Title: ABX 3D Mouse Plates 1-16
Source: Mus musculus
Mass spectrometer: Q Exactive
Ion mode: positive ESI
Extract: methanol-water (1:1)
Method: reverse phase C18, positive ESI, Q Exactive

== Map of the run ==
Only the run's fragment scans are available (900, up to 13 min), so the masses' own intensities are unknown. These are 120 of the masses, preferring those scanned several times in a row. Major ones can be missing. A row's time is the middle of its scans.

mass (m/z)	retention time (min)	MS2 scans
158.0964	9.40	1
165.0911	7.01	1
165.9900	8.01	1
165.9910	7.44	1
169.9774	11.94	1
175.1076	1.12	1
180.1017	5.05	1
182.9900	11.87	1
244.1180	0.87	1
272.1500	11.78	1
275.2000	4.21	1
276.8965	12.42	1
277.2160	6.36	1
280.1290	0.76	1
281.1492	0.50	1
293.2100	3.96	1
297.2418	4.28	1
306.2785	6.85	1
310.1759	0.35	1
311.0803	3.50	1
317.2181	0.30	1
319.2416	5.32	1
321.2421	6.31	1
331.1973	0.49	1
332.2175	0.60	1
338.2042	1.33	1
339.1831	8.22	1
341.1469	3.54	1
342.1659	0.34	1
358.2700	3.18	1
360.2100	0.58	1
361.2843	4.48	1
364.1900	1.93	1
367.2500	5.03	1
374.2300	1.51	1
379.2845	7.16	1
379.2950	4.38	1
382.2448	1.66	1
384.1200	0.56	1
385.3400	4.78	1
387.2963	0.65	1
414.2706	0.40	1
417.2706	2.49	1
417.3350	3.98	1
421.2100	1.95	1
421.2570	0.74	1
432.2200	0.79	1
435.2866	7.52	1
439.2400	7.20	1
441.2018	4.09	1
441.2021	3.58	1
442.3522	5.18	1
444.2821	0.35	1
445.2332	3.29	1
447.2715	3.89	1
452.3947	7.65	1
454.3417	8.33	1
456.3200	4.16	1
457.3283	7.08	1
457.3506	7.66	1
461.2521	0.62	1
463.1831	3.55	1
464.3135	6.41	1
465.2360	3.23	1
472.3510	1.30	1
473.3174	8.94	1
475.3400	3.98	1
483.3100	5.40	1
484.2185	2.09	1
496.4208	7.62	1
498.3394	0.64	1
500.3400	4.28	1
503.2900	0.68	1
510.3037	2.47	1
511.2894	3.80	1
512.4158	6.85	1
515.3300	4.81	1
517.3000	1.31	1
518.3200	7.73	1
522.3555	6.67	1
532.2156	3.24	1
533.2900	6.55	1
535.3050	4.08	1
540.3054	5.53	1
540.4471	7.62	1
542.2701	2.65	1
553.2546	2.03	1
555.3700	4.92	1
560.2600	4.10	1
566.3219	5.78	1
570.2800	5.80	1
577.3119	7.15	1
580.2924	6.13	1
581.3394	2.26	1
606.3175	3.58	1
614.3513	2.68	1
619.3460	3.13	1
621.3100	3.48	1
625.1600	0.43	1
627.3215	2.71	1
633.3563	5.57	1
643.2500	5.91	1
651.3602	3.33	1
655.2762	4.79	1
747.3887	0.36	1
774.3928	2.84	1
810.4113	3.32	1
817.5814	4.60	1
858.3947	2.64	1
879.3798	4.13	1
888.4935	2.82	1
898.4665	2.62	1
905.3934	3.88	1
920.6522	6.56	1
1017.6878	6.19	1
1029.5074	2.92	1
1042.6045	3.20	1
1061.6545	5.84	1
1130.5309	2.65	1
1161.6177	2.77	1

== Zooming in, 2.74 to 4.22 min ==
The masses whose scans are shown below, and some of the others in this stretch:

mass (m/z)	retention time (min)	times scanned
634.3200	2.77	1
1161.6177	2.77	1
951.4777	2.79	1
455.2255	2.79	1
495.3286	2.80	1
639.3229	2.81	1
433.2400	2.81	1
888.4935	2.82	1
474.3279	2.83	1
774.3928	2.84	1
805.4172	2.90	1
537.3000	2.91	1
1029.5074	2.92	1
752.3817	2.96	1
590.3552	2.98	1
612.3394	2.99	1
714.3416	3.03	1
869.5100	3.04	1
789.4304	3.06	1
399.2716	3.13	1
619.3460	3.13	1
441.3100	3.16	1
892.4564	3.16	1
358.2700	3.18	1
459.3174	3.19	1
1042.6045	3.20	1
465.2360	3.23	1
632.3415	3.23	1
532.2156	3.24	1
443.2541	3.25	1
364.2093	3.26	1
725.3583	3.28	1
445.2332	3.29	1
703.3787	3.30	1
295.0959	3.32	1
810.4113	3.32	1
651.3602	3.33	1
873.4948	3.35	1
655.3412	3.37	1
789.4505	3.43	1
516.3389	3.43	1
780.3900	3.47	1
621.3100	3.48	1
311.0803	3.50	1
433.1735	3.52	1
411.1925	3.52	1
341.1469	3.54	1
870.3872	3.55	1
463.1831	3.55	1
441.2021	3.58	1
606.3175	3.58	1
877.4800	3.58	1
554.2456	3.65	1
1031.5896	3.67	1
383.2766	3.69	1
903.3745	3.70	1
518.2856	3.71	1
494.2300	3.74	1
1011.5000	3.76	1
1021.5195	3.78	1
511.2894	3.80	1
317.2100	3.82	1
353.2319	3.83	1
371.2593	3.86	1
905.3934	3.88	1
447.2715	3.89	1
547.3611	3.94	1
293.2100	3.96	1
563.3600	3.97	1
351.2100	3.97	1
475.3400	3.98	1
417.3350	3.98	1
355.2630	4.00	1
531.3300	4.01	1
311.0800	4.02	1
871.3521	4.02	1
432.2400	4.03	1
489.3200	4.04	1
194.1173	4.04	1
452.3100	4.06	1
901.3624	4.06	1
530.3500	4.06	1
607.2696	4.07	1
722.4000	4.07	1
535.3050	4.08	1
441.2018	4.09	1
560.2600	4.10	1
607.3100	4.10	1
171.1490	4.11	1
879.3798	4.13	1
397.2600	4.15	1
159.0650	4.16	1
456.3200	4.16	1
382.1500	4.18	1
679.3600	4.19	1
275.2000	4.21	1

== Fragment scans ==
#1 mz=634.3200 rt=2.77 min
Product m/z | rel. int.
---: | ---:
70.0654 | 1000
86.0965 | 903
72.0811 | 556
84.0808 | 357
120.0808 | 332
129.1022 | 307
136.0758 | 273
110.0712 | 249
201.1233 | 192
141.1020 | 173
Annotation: Ion formula probably C29H44N7O9+. The call may need more than this one scan.
Fragment ions:
  m/z 70.0654 C4H8N+
  m/z 72.0811 C4H10N+
  m/z 84.0808 C5H10N+
  m/z 86.0965 C5H12N+
  m/z 110.0712 C5H8N3+
  m/z 120.0808 C8H10N+
  m/z 129.1022 C6H13N2O+
  m/z 136.0758 C8H10NO+
  m/z 141.1020 C7H13N2O+
  m/z 201.1233 C9H17N2O3+

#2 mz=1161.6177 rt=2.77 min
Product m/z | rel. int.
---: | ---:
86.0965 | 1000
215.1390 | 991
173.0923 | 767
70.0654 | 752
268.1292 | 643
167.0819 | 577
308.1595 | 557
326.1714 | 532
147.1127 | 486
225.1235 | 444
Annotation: Ion formula probably C50H89N12O17S+.
Fragment ions:
  m/z 70.0654 C4H8N+
  m/z 86.0965 C5H12N+
  m/z 147.1127 C6H15N2O2+
  m/z 173.0923 C7H13N2O3+
  m/z 215.1390 C10H19N2O3+

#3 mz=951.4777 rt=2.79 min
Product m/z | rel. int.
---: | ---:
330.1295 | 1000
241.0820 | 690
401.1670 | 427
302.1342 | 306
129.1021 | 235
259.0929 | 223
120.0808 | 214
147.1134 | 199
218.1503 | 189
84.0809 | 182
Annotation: By mass alone: 147.1134 C6H15N2O2+, 129.1021 C6H13N2O+, 120.0808 C8H10N+, 84.0809 C5H10N+.

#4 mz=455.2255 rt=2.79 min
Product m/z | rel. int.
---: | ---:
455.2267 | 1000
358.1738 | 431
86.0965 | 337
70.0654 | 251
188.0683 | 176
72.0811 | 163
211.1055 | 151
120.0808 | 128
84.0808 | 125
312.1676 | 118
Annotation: C22H32N4NaO5+; most likely C22H32N4O5 as [M+Na]+. No structure assigned.
Fragment ions:
  m/z 70.0654 C4H8N+
  m/z 72.0811 C4H10N+
  m/z 84.0808 C5H10N+
  m/z 86.0965 C5H12N+
  m/z 120.0808 C8H10N+
  m/z 188.0683 C9H11NNaO2+
  m/z 211.1055 C8H16N2NaO3+
  m/z 312.1676 C16H23N3NaO2+ (loss of C6H9NO3)
  m/z 358.1738 C17H25N3NaO4+ (loss of C5H7NO)
  m/z 455.2267 C22H32N4NaO5+ (precursor)

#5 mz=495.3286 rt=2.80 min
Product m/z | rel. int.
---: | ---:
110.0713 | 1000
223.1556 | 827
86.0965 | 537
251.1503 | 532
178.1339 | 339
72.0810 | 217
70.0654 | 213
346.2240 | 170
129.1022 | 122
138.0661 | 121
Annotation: C24H43N6O5+; most likely C24H42N6O5 as [M+H]+. No structure assigned.
Fragment ions:
  m/z 70.0654 C4H8N+
  m/z 72.0810 C4H10N+
  m/z 86.0965 C5H12N+
  m/z 110.0713 C5H8N3+
  m/z 129.1022 C6H13N2O+
  m/z 138.0661 C6H8N3O+
  m/z 178.1339 C10H16N3+
  m/z 223.1556 C11H19N4O+
  m/z 251.1503 C12H19N4O2+
  m/z 346.2240 C18H28N5O2+ (loss of C6H15NO3)

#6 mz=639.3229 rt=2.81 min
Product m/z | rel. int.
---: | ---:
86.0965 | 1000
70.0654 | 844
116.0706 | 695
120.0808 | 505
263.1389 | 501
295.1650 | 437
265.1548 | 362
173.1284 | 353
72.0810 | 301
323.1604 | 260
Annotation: C30H47N4O11+; most likely C30H46N4O11 as [M+H]+. No structure assigned. Likely class: Carboxylic acids and derivatives.
Fragment ions:
  m/z 70.0654 C4H8N+
  m/z 72.0810 C4H10N+
  m/z 86.0965 C5H12N+
  m/z 116.0706 C5H10NO2+
  m/z 120.0808 C8H10N+
  m/z 173.1284 C8H17N2O2+
  m/z 263.1389 C14H19N2O3+
  m/z 265.1548 C14H21N2O3+
  m/z 295.1650 C15H23N2O4+
  m/z 323.1604 C16H23N2O5+
Chance of each structure for C30H46N4O11 [M+H]+:
  0.11 CC(C)CC(NC(=O)C(NCC(=O)C(O)C(O)C(O)CO)C(C)O)C(=O)NC(Cc1ccccc1)C(=O)N1CCCC1C(=O)O (in silico)
  0.10 CCC(C)C(NC(=O)C(NCC(=O)C(O)C(O)C(O)CO)C(C)O)C(=O)NC(Cc1ccccc1)C(=O)N1CCCC1C(=O)O (in silico)
  0.79 something else

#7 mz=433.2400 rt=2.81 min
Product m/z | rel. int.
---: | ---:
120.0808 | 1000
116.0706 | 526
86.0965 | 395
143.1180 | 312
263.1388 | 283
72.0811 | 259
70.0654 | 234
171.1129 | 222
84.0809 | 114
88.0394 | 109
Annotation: By mass alone: 171.1129 C8H15N2O2+, 143.1180 C7H15N2O+, 120.0808 C8H10N+, 116.0706 C5H10NO2+, 88.0394 C3H6NO2+, 86.0965 C5H12N+, 84.0809 C5H10N+, 72.0811 C4H10N+, 70.0654 C4H8N+. Tentative formulas, best first: C17H33N6O7+, score 0.27.

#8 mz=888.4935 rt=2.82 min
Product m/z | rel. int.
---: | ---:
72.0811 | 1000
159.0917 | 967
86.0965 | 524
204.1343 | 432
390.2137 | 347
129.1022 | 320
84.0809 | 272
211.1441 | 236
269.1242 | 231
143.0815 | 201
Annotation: Ion formula probably C41H66N11O11+.
Fragment ions:
  m/z 72.0811 C4H10N+
  m/z 84.0809 C5H10N+
  m/z 86.0965 C5H12N+
  m/z 129.1022 C6H13N2O+
  m/z 143.0815 C6H11N2O2+
  m/z 159.0917 C10H11N2+
  m/z 204.1343 C8H18N3O3+
  m/z 211.1441 C11H19N2O2+

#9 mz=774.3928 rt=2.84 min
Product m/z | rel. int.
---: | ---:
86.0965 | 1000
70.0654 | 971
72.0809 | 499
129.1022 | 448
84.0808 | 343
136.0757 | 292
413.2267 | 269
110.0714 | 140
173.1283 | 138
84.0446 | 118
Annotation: By mass alone: 173.1283 C8H17N2O2+, 136.0757 C8H10NO+, 129.1022 C6H13N2O+, 110.0714 C5H8N3+, 86.0965 C5H12N+, 84.0808 C5H10N+, 84.0446 C4H6NO+, 72.0809 C4H10N+, 70.0654 C4H8N+.

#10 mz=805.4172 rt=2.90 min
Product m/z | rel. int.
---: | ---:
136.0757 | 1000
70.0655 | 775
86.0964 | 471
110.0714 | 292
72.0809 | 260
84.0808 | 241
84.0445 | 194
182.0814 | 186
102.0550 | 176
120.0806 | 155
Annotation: By mass alone: 136.0757 C8H10NO+, 120.0806 C8H10N+, 110.0714 C5H8N3+, 102.0550 C4H8NO2+, 86.0964 C5H12N+, 84.0808 C5H10N+, 84.0445 C4H6NO+, 72.0809 C4H10N+, 70.0655 C4H8N+.

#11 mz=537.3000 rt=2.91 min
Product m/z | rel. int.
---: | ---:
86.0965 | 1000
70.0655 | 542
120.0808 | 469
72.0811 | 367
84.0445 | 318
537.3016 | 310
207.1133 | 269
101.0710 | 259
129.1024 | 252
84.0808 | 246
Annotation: Ion formula probably C28H45N2O6S+. This ion alone may not settle the call.
Fragment ions:
  m/z 70.0655 C4H8N+
  m/z 72.0811 C4H10N+
  m/z 84.0445 C4H6NO+
  m/z 84.0808 C5H10N+
  m/z 86.0965 C5H12N+
  m/z 101.0710 C4H9N2O+
  m/z 120.0808 C8H10N+
  m/z 129.1024 C6H13N2O+
  m/z 207.1133 C11H15N2O2+
  m/z 537.3016 C28H45N2O6S+ (precursor)

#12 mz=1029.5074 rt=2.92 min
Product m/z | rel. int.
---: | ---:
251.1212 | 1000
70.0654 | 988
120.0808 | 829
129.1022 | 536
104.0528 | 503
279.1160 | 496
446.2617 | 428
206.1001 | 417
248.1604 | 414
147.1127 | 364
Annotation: Ion formula probably C48H73N10O13S+.
Fragment ions:
  m/z 70.0654 C4H8N+
  m/z 104.0528 C4H10NS+
  m/z 120.0808 C8H10N+
  m/z 129.1022 C6H13N2O+
  m/z 147.1127 C6H15N2O2+
  m/z 248.1604 C10H22N3O4+
Chance of each structure for C48H72N10O13S [M+H]+:
  0.12 CSCCC(N)C(=O)NC(Cc1ccccc1)C(=O)NC(C)C(=O)NC(CO)C(=O)NC(Cc1ccccc1)C(=O)N1CCCC1C(=O)NC(C(=O)NC(C(=O)NC(CCCCN)C(=O)O)C(C)O)C(C)O (in silico)
  0.88 something else

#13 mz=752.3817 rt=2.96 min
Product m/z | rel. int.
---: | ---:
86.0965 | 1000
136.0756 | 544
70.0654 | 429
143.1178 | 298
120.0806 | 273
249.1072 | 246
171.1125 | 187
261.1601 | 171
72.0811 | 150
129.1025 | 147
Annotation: By mass alone: 143.1178 C7H15N2O+, 136.0756 C8H10NO+, 129.1025 C6H13N2O+, 120.0806 C8H10N+, 86.0965 C5H12N+, 72.0811 C4H10N+, 70.0654 C4H8N+. Tentative formulas, best first: C33H58N3O16+, score 0.18.

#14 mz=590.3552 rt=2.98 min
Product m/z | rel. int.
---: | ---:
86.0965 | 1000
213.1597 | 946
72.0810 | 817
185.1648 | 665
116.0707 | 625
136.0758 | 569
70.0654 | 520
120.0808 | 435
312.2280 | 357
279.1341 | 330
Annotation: [M+H]+ of C30H47N5O7; a weak lead is CC(C)CC(N)C(=O)NC(C(=O)NC(C(=O)NC(Cc1ccc(O)cc1)C(=O)N1CCCC1C(=O)O)C(C)C)C(C)C or something close to it.
Fragment ions:
  m/z 70.0654 C4H8N+
  m/z 72.0810 C4H10N+
  m/z 86.0965 C5H12N+
  m/z 116.0707 C5H10NO2+
  m/z 120.0808 C8H10N+
  m/z 136.0758 C8H10NO+
  m/z 185.1648 C10H21N2O+
  m/z 213.1597 C11H21N2O2+
  m/z 279.1341 C14H19N2O4+
  m/z 312.2280 C16H30N3O3+
Chance of each structure for C30H47N5O7 [M+H]+:
  0.40 CC(C)CC(N)C(=O)NC(C(=O)NC(C(=O)NC(Cc1ccc(O)cc1)C(=O)N1CCCC1C(=O)O)C(C)C)C(C)C
  0.03 CC(C)CC(NC(=O)C(N)C(C)C)C(=O)NC(C(=O)NC(Cc1ccc(O)cc1)C(=O)N1CCCC1C(=O)O)C(C)C (in silico)
  0.57 something else

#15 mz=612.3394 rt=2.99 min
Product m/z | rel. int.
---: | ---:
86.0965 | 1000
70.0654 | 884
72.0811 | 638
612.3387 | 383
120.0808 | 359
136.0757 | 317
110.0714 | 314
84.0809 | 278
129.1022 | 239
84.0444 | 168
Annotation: Comes out with scan 14, and the two masses fit one molecule, C30H47N5O7, as [M+H]+ there and [M+Na]+ here. [M+Na]+ of C30H47N5O7; a weak lead is CC(C)CC(N)C(=O)NC(C(=O)NC(C(=O)NC(Cc1ccc(O)cc1)C(=O)N1CCCC1C(=O)O)C(C)C)C(C)C or something close to it. This ion alone may not settle the call.
Fragment ions:
  m/z 70.0654 C4H8N+
  m/z 72.0811 C4H10N+
  m/z 84.0444 C4H6NO+
  m/z 84.0809 C5H10N+
  m/z 86.0965 C5H12N+
  m/z 110.0714 C5H8N3+
  m/z 120.0808 C8H10N+
  m/z 129.1022 C6H13N2O+
  m/z 136.0757 C8H10NO+
  m/z 612.3387 C30H47N5NaO7+ (precursor)

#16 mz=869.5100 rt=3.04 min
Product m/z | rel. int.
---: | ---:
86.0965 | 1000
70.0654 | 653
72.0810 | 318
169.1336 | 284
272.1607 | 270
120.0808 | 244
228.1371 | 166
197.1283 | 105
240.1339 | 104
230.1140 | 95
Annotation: By mass alone: 169.1336 C9H17N2O+, 120.0808 C8H10N+, 86.0965 C5H12N+, 72.0810 C4H10N+, 70.0654 C4H8N+.

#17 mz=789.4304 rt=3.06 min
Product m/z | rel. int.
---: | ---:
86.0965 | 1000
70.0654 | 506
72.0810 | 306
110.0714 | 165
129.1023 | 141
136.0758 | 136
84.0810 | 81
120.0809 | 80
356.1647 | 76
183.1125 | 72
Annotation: Ion formula probably C33H61N10O10S+. A better scan would help confirm this.
Fragment ions:
  m/z 70.0654 C4H8N+
  m/z 72.0810 C4H10N+
  m/z 84.0810 C5H10N+
  m/z 86.0965 C5H12N+
  m/z 110.0714 C5H8N3+
  m/z 120.0809 C8H10N+
  m/z 129.1023 C6H13N2O+
  m/z 136.0758 C8H10NO+
  m/z 183.1125 C9H15N2O2+

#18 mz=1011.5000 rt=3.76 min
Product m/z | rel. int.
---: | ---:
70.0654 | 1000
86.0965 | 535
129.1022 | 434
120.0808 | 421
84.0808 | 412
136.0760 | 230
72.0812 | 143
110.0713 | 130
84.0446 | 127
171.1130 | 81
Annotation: By mass alone: 171.1130 C8H15N2O2+, 136.0760 C8H10NO+, 129.1022 C6H13N2O+, 120.0808 C8H10N+, 110.0713 C5H8N3+, 86.0965 C5H12N+, 84.0808 C5H10N+, 84.0446 C4H6NO+, 72.0812 C4H10N+, 70.0654 C4H8N+.

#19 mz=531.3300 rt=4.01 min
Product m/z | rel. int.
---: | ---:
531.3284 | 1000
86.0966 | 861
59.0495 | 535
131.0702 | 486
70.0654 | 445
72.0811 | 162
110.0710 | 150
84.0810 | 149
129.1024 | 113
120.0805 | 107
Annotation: By mass alone: 131.0702 C6H11O3+, 129.1024 C6H13N2O+, 120.0805 C8H10N+, 110.0710 C5H8N3+, 86.0966 C5H12N+, 84.0810 C5H10N+, 72.0811 C4H10N+, 70.0654 C4H8N+, 59.0495 C3H7O+.

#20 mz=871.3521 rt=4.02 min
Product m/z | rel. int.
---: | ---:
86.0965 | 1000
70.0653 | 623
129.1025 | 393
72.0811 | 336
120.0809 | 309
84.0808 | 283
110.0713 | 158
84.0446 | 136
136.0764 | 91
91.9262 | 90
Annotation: By mass alone: 136.0764 C8H10NO+, 129.1025 C6H13N2O+, 120.0809 C8H10N+, 110.0713 C5H8N3+, 86.0965 C5H12N+, 84.0808 C5H10N+, 84.0446 C4H6NO+, 72.0811 C4H10N+, 70.0653 C4H8N+.

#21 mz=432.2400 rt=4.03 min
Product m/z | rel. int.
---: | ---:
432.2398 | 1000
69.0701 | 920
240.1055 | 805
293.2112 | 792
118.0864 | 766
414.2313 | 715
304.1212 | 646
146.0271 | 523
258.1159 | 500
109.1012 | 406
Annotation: Ion formula probably C21H38NO6S+. A better scan would help confirm this.
Fragment ions:
  m/z 69.0701 C5H9+
  m/z 109.1012 C8H13+
  m/z 118.0864 C5H12NO2+
  m/z 146.0271 C5H8NO2S+
  m/z 240.1055 C12H18NO2S+ (loss of C9H20O4)
  m/z 258.1159 C12H20NO3S+ (loss of C9H18O3)
  m/z 293.2112 C18H29O3+ (loss of C3H9NO3S)
  m/z 304.1212 C13H22NO5S+ (loss of C8H16O)
  m/z 414.2313 C21H36NO5S+ (loss of H2O)
  m/z 432.2398 C21H38NO6S+ (precursor)

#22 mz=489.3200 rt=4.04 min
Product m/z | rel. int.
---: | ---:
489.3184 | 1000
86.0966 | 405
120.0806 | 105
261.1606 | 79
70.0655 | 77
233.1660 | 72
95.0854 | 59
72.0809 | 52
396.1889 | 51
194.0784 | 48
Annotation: By mass alone: 120.0806 C8H10N+, 95.0854 C7H11+, 86.0966 C5H12N+, 72.0809 C4H10N+, 70.0655 C4H8N+.

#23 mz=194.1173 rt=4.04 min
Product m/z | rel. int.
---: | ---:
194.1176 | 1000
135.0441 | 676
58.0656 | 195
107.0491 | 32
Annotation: Tentatively (4-carboxyphenyl)methyl-trimethylazanium, C[N+](C)(C)Cc1ccc(C(=O)O)cc1 (C11H16NO2, [M]+).
Fragment ions:
  m/z 58.0656 C3H8N+ (loss of C8H8O2)
  m/z 107.0491 C7H7O+ (loss of C4H9NO)
  m/z 135.0441 C8H7O2+ (loss of C3H9N)
  m/z 194.1176 C11H16NO2+ (precursor)
Chance of each structure for C11H16NO2 [M]+:
  0.58 (4-carboxyphenyl)methyl-trimethylazanium, C[N+](C)(C)Cc1ccc(C(=O)O)cc1
  0.06 (3-carboxyphenyl)methyl-trimethylazanium, C[N+](C)(C)Cc1cccc(C(=O)O)c1
  0.36 something else

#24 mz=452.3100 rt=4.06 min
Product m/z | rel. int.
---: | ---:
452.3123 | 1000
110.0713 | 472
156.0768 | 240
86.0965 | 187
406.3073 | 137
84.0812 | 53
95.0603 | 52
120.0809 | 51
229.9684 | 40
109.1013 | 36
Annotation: Ion formula probably C24H42N3O5+.
Fragment ions:
  m/z 84.0812 C5H10N+
  m/z 86.0965 C5H12N+
  m/z 95.0603 C5H7N2+
  m/z 109.1013 C8H13+
  m/z 110.0713 C5H8N3+
  m/z 120.0809 C8H10N+
  m/z 156.0768 C6H10N3O2+
  m/z 406.3073 C23H40N3O3+ (loss of CH2O2)
  m/z 452.3123 C24H42N3O5+ (precursor)
Chance of each structure for C24H41N3O5 [M+H]+:
  0.21 O=C(O)CCCCCCCCCCCCCCCCC(=O)NC(Cc1cnc[nH]1)C(=O)O (in silico)
  0.79 something else

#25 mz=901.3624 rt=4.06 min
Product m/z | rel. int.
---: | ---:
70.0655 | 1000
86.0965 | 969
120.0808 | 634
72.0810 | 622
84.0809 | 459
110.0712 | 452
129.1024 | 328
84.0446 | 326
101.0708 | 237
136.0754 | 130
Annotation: By mass alone: 129.1024 C6H13N2O+, 120.0808 C8H10N+, 110.0712 C5H8N3+, 101.0708 C4H9N2O+, 86.0965 C5H12N+, 84.0809 C5H10N+, 84.0446 C4H6NO+, 72.0810 C4H10N+, 70.0655 C4H8N+.

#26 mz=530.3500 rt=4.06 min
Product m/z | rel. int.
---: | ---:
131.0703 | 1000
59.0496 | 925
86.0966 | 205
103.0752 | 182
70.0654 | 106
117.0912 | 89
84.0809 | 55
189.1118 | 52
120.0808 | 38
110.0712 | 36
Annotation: By mass alone: 131.0703 C6H11O3+, 117.0912 C6H13O2+, 103.0752 C5H11O2+, 86.0966 C5H12N+, 84.0809 C5H10N+, 70.0654 C4H8N+, 59.0496 C3H7O+. Tentative formulas, best first: C28H52NO6S+, score 0.44.

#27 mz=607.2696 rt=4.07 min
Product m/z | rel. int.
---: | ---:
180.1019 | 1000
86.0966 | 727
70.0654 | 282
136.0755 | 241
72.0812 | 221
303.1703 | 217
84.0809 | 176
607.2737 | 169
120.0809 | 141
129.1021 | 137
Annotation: By mass alone: 136.0755 C8H10NO+, 129.1021 C6H13N2O+, 120.0809 C8H10N+, 86.0966 C5H12N+, 84.0809 C5H10N+, 72.0812 C4H10N+, 70.0654 C4H8N+.

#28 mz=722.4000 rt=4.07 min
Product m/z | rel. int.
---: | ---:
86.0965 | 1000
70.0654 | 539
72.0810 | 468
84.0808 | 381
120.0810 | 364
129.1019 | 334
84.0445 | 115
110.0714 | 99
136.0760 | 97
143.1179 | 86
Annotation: By mass alone: 143.1179 C7H15N2O+, 136.0760 C8H10NO+, 120.0810 C8H10N+, 110.0714 C5H8N3+, 86.0965 C5H12N+, 84.0808 C5H10N+, 84.0445 C4H6NO+, 72.0810 C4H10N+, 70.0654 C4H8N+.

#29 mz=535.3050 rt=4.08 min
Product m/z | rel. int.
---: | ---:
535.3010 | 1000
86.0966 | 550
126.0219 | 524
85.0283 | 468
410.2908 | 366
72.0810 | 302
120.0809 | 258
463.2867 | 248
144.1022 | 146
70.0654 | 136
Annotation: By mass alone: 144.1022 C7H14NO2+, 120.0809 C8H10N+, 86.0966 C5H12N+, 85.0283 C4H5O2+, 72.0810 C4H10N+, 70.0654 C4H8N+.

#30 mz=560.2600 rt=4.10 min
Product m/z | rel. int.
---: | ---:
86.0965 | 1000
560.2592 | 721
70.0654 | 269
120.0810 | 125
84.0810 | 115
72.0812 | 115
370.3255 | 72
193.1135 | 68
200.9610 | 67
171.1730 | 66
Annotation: By mass alone: 120.0810 C8H10N+, 86.0965 C5H12N+, 84.0810 C5H10N+, 72.0812 C4H10N+, 70.0654 C4H8N+.

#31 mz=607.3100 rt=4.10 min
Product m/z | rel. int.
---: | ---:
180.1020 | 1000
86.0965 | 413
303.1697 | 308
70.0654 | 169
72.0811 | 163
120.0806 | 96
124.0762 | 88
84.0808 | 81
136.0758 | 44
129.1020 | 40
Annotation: Ion formula probably C33H43N4O7+. A better scan would help confirm this.
Fragment ions:
  m/z 70.0654 C4H8N+
  m/z 72.0811 C4H10N+
  m/z 84.0808 C5H10N+
  m/z 86.0965 C5H12N+
  m/z 120.0806 C8H10N+
  m/z 124.0762 C7H10NO+
  m/z 136.0758 C8H10NO+
  m/z 180.1020 C10H14NO2+
  m/z 303.1697 C17H23N2O3+

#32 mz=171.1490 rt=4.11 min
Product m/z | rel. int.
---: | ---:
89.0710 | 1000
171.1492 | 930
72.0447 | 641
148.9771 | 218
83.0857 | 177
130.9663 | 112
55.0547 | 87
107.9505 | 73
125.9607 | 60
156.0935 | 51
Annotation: C9H19N2O+; most likely C9H18N2O as [M+H]+. No structure assigned.
Fragment ions:
  m/z 55.0547 C4H7+ (loss of C5H12N2O)
  m/z 72.0447 C3H6NO+ (loss of C6H13N)
  m/z 83.0857 C6H11+ (loss of C3H8N2O)
  m/z 89.0710 C3H9N2O+ (loss of C6H10)
  m/z 171.1492 C9H19N2O+ (precursor)
Chance of each structure for C9H18N2O [M+H]+:
  0.28 3-Cyclohexyl-1,1-dimethylurea, CN(C)C(=O)NC1CCCCC1
  0.72 something else

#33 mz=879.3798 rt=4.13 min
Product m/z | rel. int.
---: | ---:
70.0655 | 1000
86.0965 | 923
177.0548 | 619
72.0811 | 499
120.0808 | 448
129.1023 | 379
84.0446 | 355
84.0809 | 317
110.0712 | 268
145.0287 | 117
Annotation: Ion formula probably C48H55N4O12+. The call may need more than this one scan.
Fragment ions:
  m/z 70.0655 C4H8N+
  m/z 72.0811 C4H10N+
  m/z 84.0446 C4H6NO+
  m/z 84.0809 C5H10N+
  m/z 86.0965 C5H12N+
  m/z 110.0712 C5H8N3+
  m/z 120.0808 C8H10N+
  m/z 129.1023 C6H13N2O+
  m/z 145.0287 C9H5O2+
  m/z 177.0548 C10H9O3+

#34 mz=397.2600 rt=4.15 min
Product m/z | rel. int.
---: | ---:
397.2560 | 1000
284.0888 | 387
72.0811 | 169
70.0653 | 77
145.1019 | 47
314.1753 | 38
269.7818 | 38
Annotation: By mass alone: 145.1019 C11H13+, 72.0811 C4H10N+, 70.0653 C4H8N+.

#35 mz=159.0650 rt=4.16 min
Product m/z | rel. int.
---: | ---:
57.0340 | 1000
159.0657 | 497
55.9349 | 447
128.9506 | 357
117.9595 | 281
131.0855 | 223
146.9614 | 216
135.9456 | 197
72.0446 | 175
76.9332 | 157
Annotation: C7H11O4+; most likely C7H10O4 as [M+H]+. No structure assigned.

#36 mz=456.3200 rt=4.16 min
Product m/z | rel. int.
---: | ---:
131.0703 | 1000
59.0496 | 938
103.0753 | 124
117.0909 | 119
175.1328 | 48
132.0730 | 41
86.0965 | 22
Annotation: By mass alone: 131.0703 C6H11O3+, 117.0909 C6H13O2+, 103.0753 C5H11O2+, 59.0496 C3H7O+.

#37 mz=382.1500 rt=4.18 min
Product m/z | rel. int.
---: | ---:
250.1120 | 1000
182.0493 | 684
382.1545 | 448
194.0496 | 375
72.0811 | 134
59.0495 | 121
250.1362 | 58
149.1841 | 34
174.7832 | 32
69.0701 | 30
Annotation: By mass alone: 72.0811 C4H10N+, 59.0495 C3H7O+.

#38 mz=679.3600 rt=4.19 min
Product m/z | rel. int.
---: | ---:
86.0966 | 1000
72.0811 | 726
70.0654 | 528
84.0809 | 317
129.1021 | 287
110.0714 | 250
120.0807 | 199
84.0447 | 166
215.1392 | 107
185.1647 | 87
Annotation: By mass alone: 129.1021 C6H13N2O+, 120.0807 C8H10N+, 110.0714 C5H8N3+, 86.0966 C5H12N+, 84.0809 C5H10N+, 84.0447 C4H6NO+, 72.0811 C4H10N+, 70.0654 C4H8N+.

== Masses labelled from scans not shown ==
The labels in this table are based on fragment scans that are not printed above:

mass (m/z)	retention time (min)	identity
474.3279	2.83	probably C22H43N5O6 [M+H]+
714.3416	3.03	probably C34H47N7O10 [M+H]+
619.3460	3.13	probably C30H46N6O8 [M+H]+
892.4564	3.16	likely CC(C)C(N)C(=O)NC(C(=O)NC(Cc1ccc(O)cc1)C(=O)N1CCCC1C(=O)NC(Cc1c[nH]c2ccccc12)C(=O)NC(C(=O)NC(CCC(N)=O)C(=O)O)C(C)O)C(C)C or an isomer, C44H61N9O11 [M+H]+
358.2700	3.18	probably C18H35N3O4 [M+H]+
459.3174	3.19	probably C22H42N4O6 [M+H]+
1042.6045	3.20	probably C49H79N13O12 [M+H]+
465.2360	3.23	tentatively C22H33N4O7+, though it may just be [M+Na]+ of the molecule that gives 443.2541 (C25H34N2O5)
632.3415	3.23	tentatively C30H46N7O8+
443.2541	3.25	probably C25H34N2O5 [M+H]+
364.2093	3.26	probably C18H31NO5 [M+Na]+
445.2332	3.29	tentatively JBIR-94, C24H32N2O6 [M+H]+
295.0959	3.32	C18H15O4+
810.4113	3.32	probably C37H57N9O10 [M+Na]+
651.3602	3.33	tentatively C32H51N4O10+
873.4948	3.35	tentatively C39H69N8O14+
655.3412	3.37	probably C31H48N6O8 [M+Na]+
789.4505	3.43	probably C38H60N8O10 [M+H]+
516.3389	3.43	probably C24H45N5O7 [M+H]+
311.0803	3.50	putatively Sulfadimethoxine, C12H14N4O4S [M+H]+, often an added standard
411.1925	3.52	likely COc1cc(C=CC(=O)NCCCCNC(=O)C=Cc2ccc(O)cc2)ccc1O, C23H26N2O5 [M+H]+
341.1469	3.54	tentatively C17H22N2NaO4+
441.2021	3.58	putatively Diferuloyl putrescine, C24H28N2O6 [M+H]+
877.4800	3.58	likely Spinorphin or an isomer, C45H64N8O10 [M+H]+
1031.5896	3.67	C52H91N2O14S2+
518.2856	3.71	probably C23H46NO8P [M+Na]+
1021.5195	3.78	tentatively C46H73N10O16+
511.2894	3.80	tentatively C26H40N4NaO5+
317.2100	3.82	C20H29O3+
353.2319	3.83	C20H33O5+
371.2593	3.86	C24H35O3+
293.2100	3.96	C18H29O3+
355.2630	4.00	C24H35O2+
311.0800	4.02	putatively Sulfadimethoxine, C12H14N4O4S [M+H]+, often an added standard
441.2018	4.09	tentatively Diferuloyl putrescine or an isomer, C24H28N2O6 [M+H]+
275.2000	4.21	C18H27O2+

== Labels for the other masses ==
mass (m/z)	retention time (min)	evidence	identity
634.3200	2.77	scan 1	tentatively C29H44N7O9+
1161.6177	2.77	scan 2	tentatively C50H89N12O17S+
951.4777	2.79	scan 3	unknown
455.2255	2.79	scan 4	probably C22H32N4O5 [M+Na]+
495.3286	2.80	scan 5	probably C24H42N6O5 [M+H]+
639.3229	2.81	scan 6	probably C30H46N4O11 [M+H]+
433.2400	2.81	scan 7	unknown
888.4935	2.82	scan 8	tentatively C41H66N11O11+
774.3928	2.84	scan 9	unknown
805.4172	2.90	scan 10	unknown
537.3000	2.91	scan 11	tentatively C28H45N2O6S+
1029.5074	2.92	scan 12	tentatively C48H73N10O13S+
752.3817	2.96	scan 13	unknown
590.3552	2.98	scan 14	tentatively CC(C)CC(N)C(=O)NC(C(=O)NC(C(=O)NC(Cc1ccc(O)cc1)C(=O)N1CCCC1C(=O)O)C(C)C)C(C)C or an isomer, C30H47N5O7 [M+H]+
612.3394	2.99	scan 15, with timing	probably [M+Na]+ of the molecule that gives 590.3552 (C30H47N5O7)
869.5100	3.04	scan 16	unknown
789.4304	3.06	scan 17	tentatively C33H61N10O10S+
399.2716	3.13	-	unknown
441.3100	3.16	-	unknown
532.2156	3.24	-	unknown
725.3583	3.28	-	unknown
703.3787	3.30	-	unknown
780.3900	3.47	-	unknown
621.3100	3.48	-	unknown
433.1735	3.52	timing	probably [M+Na]+ of the molecule that gives 411.1925 (C23H26N2O5)
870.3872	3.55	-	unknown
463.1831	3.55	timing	probably [M+Na]+ of the molecule that gives 441.2021 (putatively Diferuloyl putrescine)
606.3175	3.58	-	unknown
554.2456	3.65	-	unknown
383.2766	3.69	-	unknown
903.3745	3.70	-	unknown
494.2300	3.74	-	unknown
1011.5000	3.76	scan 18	unknown
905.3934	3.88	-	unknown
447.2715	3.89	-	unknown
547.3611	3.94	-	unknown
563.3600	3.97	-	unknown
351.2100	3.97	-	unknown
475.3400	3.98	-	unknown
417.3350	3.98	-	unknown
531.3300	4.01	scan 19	unknown
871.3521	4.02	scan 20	unknown
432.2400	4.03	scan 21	tentatively C21H38NO6S+
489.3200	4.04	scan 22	unknown
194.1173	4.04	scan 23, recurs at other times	tentatively (4-carboxyphenyl)methyl-trimethylazanium, C11H16NO2 [M]+, usually a lab contaminant (perhaps background, or a peak's tail)
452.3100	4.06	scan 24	tentatively C24H42N3O5+
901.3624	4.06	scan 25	unknown
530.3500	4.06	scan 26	unknown
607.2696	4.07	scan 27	unknown
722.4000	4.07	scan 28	unknown
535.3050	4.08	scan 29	unknown
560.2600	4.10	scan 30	unknown
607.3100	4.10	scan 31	tentatively C33H43N4O7+
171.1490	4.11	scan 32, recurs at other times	probably C9H18N2O [M+H]+ (perhaps background, or a peak's tail)
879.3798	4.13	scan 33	tentatively C48H55N4O12+
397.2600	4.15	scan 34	unknown
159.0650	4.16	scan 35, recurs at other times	probably C7H10O4 [M+H]+ (perhaps background, or a peak's tail)
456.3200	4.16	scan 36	unknown
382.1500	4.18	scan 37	unknown
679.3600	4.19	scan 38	unknown

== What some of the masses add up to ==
- At 2.98 min, 2 masses probably come from one molecule, tentatively CC(C)CC(N)C(=O)NC(C(=O)NC(C(=O)NC(Cc1ccc(O)cc1)C(=O)N1CCCC1C(=O)O)C(C)C)C(C)C or an isomer (C30H47N5O7): 590.3552 [M+H]+ and 612.3394 [M+Na]+.
- At 3.52 min, 2 masses probably come from one molecule, likely COc1cc(C=CC(=O)NCCCCNC(=O)C=Cc2ccc(O)cc2)ccc1O (C23H26N2O5): 411.1925 [M+H]+ and 433.1735 [M+Na]+.
- At 3.58 min, 2 masses probably come from one molecule, putatively Diferuloyl putrescine (C24H28N2O6): 441.2021 [M+H]+ and 463.1831 [M+Na]+.